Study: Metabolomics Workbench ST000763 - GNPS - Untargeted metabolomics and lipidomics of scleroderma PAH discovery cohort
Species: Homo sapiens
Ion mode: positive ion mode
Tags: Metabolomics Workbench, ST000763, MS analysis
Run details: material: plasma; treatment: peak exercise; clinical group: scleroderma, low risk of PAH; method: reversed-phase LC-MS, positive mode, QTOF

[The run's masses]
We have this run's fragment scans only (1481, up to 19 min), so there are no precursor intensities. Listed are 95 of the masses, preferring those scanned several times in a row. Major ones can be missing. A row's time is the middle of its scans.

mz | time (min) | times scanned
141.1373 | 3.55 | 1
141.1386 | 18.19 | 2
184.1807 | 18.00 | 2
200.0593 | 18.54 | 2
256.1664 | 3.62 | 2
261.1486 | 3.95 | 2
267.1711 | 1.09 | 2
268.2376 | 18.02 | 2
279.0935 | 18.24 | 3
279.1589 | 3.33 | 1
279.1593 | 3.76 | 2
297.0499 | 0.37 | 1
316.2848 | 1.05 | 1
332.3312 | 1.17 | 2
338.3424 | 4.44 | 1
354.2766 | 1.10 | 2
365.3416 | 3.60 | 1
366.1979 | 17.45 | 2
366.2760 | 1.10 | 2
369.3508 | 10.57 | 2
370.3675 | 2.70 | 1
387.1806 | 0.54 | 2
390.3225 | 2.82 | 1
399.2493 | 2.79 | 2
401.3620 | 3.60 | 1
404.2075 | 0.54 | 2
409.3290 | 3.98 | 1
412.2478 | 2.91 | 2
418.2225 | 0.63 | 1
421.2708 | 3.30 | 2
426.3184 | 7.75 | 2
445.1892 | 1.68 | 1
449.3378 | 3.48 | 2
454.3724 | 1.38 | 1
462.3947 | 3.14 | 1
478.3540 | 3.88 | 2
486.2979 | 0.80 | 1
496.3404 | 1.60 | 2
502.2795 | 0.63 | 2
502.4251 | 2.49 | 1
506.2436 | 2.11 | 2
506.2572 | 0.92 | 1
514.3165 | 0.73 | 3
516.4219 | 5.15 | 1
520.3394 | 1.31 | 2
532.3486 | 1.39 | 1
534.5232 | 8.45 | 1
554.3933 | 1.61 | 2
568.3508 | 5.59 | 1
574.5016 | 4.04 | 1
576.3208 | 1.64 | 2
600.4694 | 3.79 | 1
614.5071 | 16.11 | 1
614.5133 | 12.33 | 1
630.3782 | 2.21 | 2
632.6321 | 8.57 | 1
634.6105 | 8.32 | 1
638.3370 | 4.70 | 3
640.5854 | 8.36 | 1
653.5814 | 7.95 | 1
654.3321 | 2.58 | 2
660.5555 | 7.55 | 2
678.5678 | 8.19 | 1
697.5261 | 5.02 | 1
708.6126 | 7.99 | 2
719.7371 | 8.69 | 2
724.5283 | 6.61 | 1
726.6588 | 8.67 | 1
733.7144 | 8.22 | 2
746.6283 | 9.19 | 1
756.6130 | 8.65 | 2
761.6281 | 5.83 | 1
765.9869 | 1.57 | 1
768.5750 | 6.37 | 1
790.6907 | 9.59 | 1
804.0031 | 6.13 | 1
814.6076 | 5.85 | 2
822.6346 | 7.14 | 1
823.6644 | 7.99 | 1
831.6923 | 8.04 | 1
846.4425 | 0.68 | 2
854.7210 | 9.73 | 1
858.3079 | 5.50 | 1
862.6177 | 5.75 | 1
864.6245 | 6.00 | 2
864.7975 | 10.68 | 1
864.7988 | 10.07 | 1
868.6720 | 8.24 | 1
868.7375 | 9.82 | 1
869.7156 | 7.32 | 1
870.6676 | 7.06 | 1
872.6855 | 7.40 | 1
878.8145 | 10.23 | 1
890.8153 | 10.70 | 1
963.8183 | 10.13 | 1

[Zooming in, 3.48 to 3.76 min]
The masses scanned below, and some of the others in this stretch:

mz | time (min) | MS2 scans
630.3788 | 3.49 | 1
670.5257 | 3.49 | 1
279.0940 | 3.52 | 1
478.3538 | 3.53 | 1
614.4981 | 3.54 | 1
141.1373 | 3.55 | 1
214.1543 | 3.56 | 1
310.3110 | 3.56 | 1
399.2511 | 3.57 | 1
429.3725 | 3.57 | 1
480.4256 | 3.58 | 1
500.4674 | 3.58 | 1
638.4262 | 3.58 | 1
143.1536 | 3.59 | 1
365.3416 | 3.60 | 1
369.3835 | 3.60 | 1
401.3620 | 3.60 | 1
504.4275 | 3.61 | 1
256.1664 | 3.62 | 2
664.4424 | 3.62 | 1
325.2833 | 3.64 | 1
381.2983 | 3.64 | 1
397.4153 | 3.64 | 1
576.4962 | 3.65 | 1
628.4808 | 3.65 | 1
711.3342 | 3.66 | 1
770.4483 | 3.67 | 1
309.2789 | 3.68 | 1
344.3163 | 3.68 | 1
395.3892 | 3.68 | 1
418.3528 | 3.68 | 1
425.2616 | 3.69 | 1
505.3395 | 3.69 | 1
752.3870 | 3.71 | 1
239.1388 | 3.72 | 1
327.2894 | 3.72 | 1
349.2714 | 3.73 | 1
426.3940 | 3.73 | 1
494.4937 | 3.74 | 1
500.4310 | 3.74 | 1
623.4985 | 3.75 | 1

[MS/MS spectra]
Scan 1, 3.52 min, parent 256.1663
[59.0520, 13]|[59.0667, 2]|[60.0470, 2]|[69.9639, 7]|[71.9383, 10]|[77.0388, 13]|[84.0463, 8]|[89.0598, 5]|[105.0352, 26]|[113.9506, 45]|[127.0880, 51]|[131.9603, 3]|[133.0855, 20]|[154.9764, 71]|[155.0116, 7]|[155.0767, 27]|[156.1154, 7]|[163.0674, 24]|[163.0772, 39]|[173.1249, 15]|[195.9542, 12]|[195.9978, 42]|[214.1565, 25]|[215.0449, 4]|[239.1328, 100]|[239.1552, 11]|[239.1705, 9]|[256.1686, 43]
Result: Tentative composition C12H22N3O3+. This scan alone may not settle the call. Much of the strong signal is not assigned to this ion.

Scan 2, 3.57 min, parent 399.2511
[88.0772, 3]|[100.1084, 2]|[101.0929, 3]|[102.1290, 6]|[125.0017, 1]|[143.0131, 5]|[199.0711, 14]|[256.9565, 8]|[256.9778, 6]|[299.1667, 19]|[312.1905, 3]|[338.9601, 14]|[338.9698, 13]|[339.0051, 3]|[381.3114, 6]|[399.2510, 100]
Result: Likely formula C18H39O7P ([M+H]+, ion C18H40O7P+).

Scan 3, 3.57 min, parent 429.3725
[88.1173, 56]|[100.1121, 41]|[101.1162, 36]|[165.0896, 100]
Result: Tentative composition C29H49O2+. This scan alone may not settle the call.

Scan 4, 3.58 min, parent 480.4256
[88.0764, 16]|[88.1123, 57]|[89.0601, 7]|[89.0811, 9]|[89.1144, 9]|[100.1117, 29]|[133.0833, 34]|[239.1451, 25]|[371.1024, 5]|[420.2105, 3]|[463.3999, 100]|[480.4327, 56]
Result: Neutral losses: NH3 to 463.3999. Fragments with one fitting formula: 100.1117 C6H14N+, 89.0601 C4H9O2+, 88.1123 C5H14N+, 88.0764 C4H10NO+. No formula scored well. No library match.

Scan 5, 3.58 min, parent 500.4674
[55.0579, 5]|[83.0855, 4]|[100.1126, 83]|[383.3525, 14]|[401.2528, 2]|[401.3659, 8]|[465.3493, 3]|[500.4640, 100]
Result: Ranked ion formulas (unconfirmed): C30H62NO4+, score 0.79. Assuming C30H62NO4+: fragments: 383.3525 C24H47O3+, 100.1126 C6H14N+, 83.0855 C6H11+. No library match.

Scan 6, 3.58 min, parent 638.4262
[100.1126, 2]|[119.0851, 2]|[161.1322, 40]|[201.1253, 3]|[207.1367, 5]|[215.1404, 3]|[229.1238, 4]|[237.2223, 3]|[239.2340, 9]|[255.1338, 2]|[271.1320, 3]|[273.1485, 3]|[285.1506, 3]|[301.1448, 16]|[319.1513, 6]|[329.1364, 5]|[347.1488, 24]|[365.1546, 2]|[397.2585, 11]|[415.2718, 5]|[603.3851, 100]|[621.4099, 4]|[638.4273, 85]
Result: Likely formula C35H56O9 ([M+NH4]+, ion C35H60NO9+).

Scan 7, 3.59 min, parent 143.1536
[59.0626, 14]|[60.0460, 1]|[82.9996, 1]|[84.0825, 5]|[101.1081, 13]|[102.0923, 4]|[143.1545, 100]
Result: Likely formula C8H18N2 ([M+H]+, ion C8H19N2+).

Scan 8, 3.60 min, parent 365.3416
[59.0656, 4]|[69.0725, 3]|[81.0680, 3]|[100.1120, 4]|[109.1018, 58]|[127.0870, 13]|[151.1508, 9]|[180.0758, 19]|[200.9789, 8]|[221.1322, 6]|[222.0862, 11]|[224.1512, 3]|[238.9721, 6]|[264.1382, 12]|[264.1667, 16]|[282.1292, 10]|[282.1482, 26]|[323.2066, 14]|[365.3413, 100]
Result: Tentative composition C24H45O2+. This scan alone may not settle the call.

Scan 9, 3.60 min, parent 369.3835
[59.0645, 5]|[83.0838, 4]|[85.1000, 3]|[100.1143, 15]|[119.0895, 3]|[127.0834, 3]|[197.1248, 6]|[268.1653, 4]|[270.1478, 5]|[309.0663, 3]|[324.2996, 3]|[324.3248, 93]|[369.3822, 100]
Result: Likely formula C23H48N2O ([M+H]+, ion C23H49N2O+). This scan alone may not settle the call. (p = 0.78).
Chance of each structure for C23H48N2O [M+H]+: Stearamidopropyl dimethylamine, CCCCCCCCCCCCCCCCCC(=O)NCCCN(C)C (41%) | N-[4-(dimethylamino)butyl]heptadecanamide, CCCCCCCCCCCCCCCCC(=O)NCCCCN(C)C (6%) | N-[3-(dimethylamino)propyl]-16-methylheptadecanamide, CC(C)CCCCCCCCCCCCCCC(=O)NCCCN(C)C (5%) | not listed (48%)
Peaks: m/z 369.3822 precursor | m/z 324.3248 C21H42NO+ (C2H7N lost)

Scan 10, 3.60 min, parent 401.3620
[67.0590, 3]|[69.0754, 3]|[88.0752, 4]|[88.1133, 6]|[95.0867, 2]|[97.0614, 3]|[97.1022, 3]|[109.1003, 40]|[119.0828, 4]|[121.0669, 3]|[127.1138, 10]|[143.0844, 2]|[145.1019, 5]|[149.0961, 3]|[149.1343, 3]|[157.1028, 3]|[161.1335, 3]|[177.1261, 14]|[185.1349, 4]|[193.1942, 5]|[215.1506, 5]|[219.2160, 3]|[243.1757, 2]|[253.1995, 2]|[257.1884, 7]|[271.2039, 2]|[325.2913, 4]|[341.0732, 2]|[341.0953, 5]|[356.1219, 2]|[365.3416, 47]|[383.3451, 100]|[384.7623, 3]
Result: Tentative composition C24H49O4+. This ion alone may not settle the call.

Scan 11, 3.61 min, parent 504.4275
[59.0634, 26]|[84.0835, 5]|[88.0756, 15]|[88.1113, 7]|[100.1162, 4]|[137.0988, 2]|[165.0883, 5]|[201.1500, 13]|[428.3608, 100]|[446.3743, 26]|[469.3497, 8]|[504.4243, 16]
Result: Fragments with one fitting formula: 88.1113 C5H14N+, 88.0756 C4H10NO+. No formula scored well. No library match.

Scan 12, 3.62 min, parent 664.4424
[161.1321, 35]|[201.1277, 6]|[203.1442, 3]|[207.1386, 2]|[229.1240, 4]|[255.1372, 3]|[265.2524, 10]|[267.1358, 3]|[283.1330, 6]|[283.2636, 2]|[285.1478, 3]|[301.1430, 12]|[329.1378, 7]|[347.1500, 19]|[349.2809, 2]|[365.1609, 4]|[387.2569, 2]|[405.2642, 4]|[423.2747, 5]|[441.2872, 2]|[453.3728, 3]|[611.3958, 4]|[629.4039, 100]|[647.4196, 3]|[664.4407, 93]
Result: Tentative composition C37H62NO9+. (p = 0.64).
Peaks: m/z 664.4407 precursor | m/z 629.4039 C37H57O8+ (H2O + NH3 lost) | m/z 611.3958 C37H55O7+ (2 H2O + NH3 lost) | m/z 423.2747 C24H39O6+ | m/z 405.2642 C24H37O5+ | m/z 365.1609 C19H25O7+ | m/z 347.1500 C19H23O6+ | m/z 329.1378 C19H21O5+ | m/z 301.1430 C18H21O4+ | m/z 283.1330 C18H19O3+ | m/z 265.2524 C18H33O+ | m/z 201.1277 C14H17O+ | m/z 161.1321 C12H17+

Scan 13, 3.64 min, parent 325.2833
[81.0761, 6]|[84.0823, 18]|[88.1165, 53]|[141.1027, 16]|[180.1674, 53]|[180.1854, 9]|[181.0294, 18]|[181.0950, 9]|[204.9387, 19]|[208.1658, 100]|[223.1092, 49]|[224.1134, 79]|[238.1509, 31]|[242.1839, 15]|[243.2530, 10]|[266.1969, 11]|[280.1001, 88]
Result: Tentative composition C19H37N2O2+. This scan alone may not settle the call.

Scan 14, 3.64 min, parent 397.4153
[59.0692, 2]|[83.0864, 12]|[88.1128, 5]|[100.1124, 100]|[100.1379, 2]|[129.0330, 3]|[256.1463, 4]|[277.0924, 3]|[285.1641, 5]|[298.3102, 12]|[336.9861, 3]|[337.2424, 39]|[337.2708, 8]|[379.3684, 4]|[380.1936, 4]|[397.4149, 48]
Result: The ion is C25H53N2O+. (p = 0.94).
Chance of each structure for C25H52N2O [M+H]+: CCCCCCCCCCCCCCCCCCC(=O)NCCCCCCN (in silico) (14%) | not listed (86%)
Peaks: m/z 397.4149 precursor | m/z 298.3102 C19H40NO+ (C6H13N lost) | m/z 100.1124 C6H14N+ | m/z 88.1128 C5H14N+ | m/z 83.0864 C6H11+

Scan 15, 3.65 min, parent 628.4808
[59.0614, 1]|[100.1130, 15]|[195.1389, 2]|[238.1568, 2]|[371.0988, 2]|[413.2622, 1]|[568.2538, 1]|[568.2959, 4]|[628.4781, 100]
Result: Fragments with one fitting formula: 100.1130 C6H14N+, 59.0614 C2H7N2+. No formula scored well. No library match.

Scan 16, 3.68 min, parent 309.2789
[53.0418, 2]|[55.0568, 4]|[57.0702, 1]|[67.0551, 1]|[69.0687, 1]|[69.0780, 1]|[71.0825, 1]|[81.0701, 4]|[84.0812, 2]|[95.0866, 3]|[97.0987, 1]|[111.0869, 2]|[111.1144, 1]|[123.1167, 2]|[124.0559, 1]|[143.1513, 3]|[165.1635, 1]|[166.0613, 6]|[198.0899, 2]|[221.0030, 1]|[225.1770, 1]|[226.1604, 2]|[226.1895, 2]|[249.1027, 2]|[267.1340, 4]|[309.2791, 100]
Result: Fragments with one fitting formula: 165.1635 C12H21+, 123.1167 C9H15+, 95.0866 C7H11+, 84.0812 C5H10N+, 81.0701 C6H9+, 67.0551 C5H7+, 57.0702 C4H9+. No formula scored well. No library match.

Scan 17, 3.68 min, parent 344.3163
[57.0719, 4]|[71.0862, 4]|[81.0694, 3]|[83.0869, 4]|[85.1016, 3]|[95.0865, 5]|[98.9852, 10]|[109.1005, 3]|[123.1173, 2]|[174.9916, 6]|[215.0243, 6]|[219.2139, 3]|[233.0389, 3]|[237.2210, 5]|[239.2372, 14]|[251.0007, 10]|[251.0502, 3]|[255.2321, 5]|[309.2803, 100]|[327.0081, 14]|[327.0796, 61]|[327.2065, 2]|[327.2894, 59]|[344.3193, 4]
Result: Tentative composition C20H42NO3+. (p = 0.62).
Chance of each structure for C20H38O3 [M+NH4]+: 5-oxoicosanoic acid, CCCCCCCCCCCCCCCC(=O)CCCC(=O)O (7%) | 17-oxoicosanoic acid, CCCC(=O)CCCCCCCCCCCCCCCC(=O)O (4%) | not listed (89%)
Peaks: m/z 344.3193 precursor | m/z 327.2894 C20H39O3+ (NH3 lost) | m/z 309.2803 C20H37O2+ (H2O + NH3 lost) | m/z 255.2321 C16H31O2+ (C4H11NO lost) | m/z 239.2372 C16H31O+ | m/z 95.0865 C7H11+

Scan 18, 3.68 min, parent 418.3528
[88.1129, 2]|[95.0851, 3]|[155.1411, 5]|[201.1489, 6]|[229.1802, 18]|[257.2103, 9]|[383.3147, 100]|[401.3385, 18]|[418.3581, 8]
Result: Likely formula C23H44O5 ([M+NH4]+, ion C23H48NO5+). (p = 0.98). Class: Glycerolipids.
Peaks: m/z 418.3581 precursor | m/z 383.3147 C23H43O4+ (H2O + NH3 lost) | m/z 257.2103 C15H29O3+ | m/z 229.1802 C13H25O3+ | m/z 201.1489 C11H21O3+

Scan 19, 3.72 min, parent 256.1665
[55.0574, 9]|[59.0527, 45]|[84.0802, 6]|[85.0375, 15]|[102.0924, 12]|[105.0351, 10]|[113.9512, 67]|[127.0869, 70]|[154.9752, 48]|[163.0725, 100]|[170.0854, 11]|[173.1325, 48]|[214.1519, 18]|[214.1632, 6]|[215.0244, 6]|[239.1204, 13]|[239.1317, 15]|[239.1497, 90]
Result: Tentative composition C12H22N3O3+. This scan alone may not settle the call. Much of the strong signal is not assigned to this ion.

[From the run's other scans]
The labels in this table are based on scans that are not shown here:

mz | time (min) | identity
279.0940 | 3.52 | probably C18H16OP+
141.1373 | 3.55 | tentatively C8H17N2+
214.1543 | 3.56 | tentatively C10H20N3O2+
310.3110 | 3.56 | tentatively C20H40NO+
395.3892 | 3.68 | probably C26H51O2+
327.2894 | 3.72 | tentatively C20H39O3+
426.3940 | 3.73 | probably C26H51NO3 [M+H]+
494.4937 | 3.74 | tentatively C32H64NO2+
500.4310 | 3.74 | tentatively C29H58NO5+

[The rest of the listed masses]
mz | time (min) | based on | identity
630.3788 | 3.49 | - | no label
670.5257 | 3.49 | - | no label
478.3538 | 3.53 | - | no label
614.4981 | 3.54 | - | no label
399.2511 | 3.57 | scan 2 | probably C18H39O7P [M+H]+
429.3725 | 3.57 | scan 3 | tentatively C29H49O2+
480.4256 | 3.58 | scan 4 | no label
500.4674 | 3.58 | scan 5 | no label
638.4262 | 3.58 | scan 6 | probably C35H56O9 [M+NH4]+
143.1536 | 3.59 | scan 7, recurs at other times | probably C8H18N2 [M+H]+ (perhaps background, or a peak's tail)
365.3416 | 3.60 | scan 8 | tentatively C24H45O2+
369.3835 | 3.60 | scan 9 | probably C23H48N2O [M+H]+
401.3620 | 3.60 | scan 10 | tentatively C24H49O4+
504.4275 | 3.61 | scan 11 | no label
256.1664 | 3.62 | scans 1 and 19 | tentatively C12H22N3O3+ (the spectrum may be mixed)
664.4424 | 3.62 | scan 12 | tentatively C37H62NO9+
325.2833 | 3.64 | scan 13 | tentatively C19H37N2O2+
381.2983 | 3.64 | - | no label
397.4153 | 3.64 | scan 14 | C25H53N2O+
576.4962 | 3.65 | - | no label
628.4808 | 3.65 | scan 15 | no label
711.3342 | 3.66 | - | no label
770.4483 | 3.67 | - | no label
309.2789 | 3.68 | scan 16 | no label
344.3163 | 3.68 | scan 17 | tentatively C20H42NO3+
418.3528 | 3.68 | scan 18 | probably C23H44O5 [M+NH4]+
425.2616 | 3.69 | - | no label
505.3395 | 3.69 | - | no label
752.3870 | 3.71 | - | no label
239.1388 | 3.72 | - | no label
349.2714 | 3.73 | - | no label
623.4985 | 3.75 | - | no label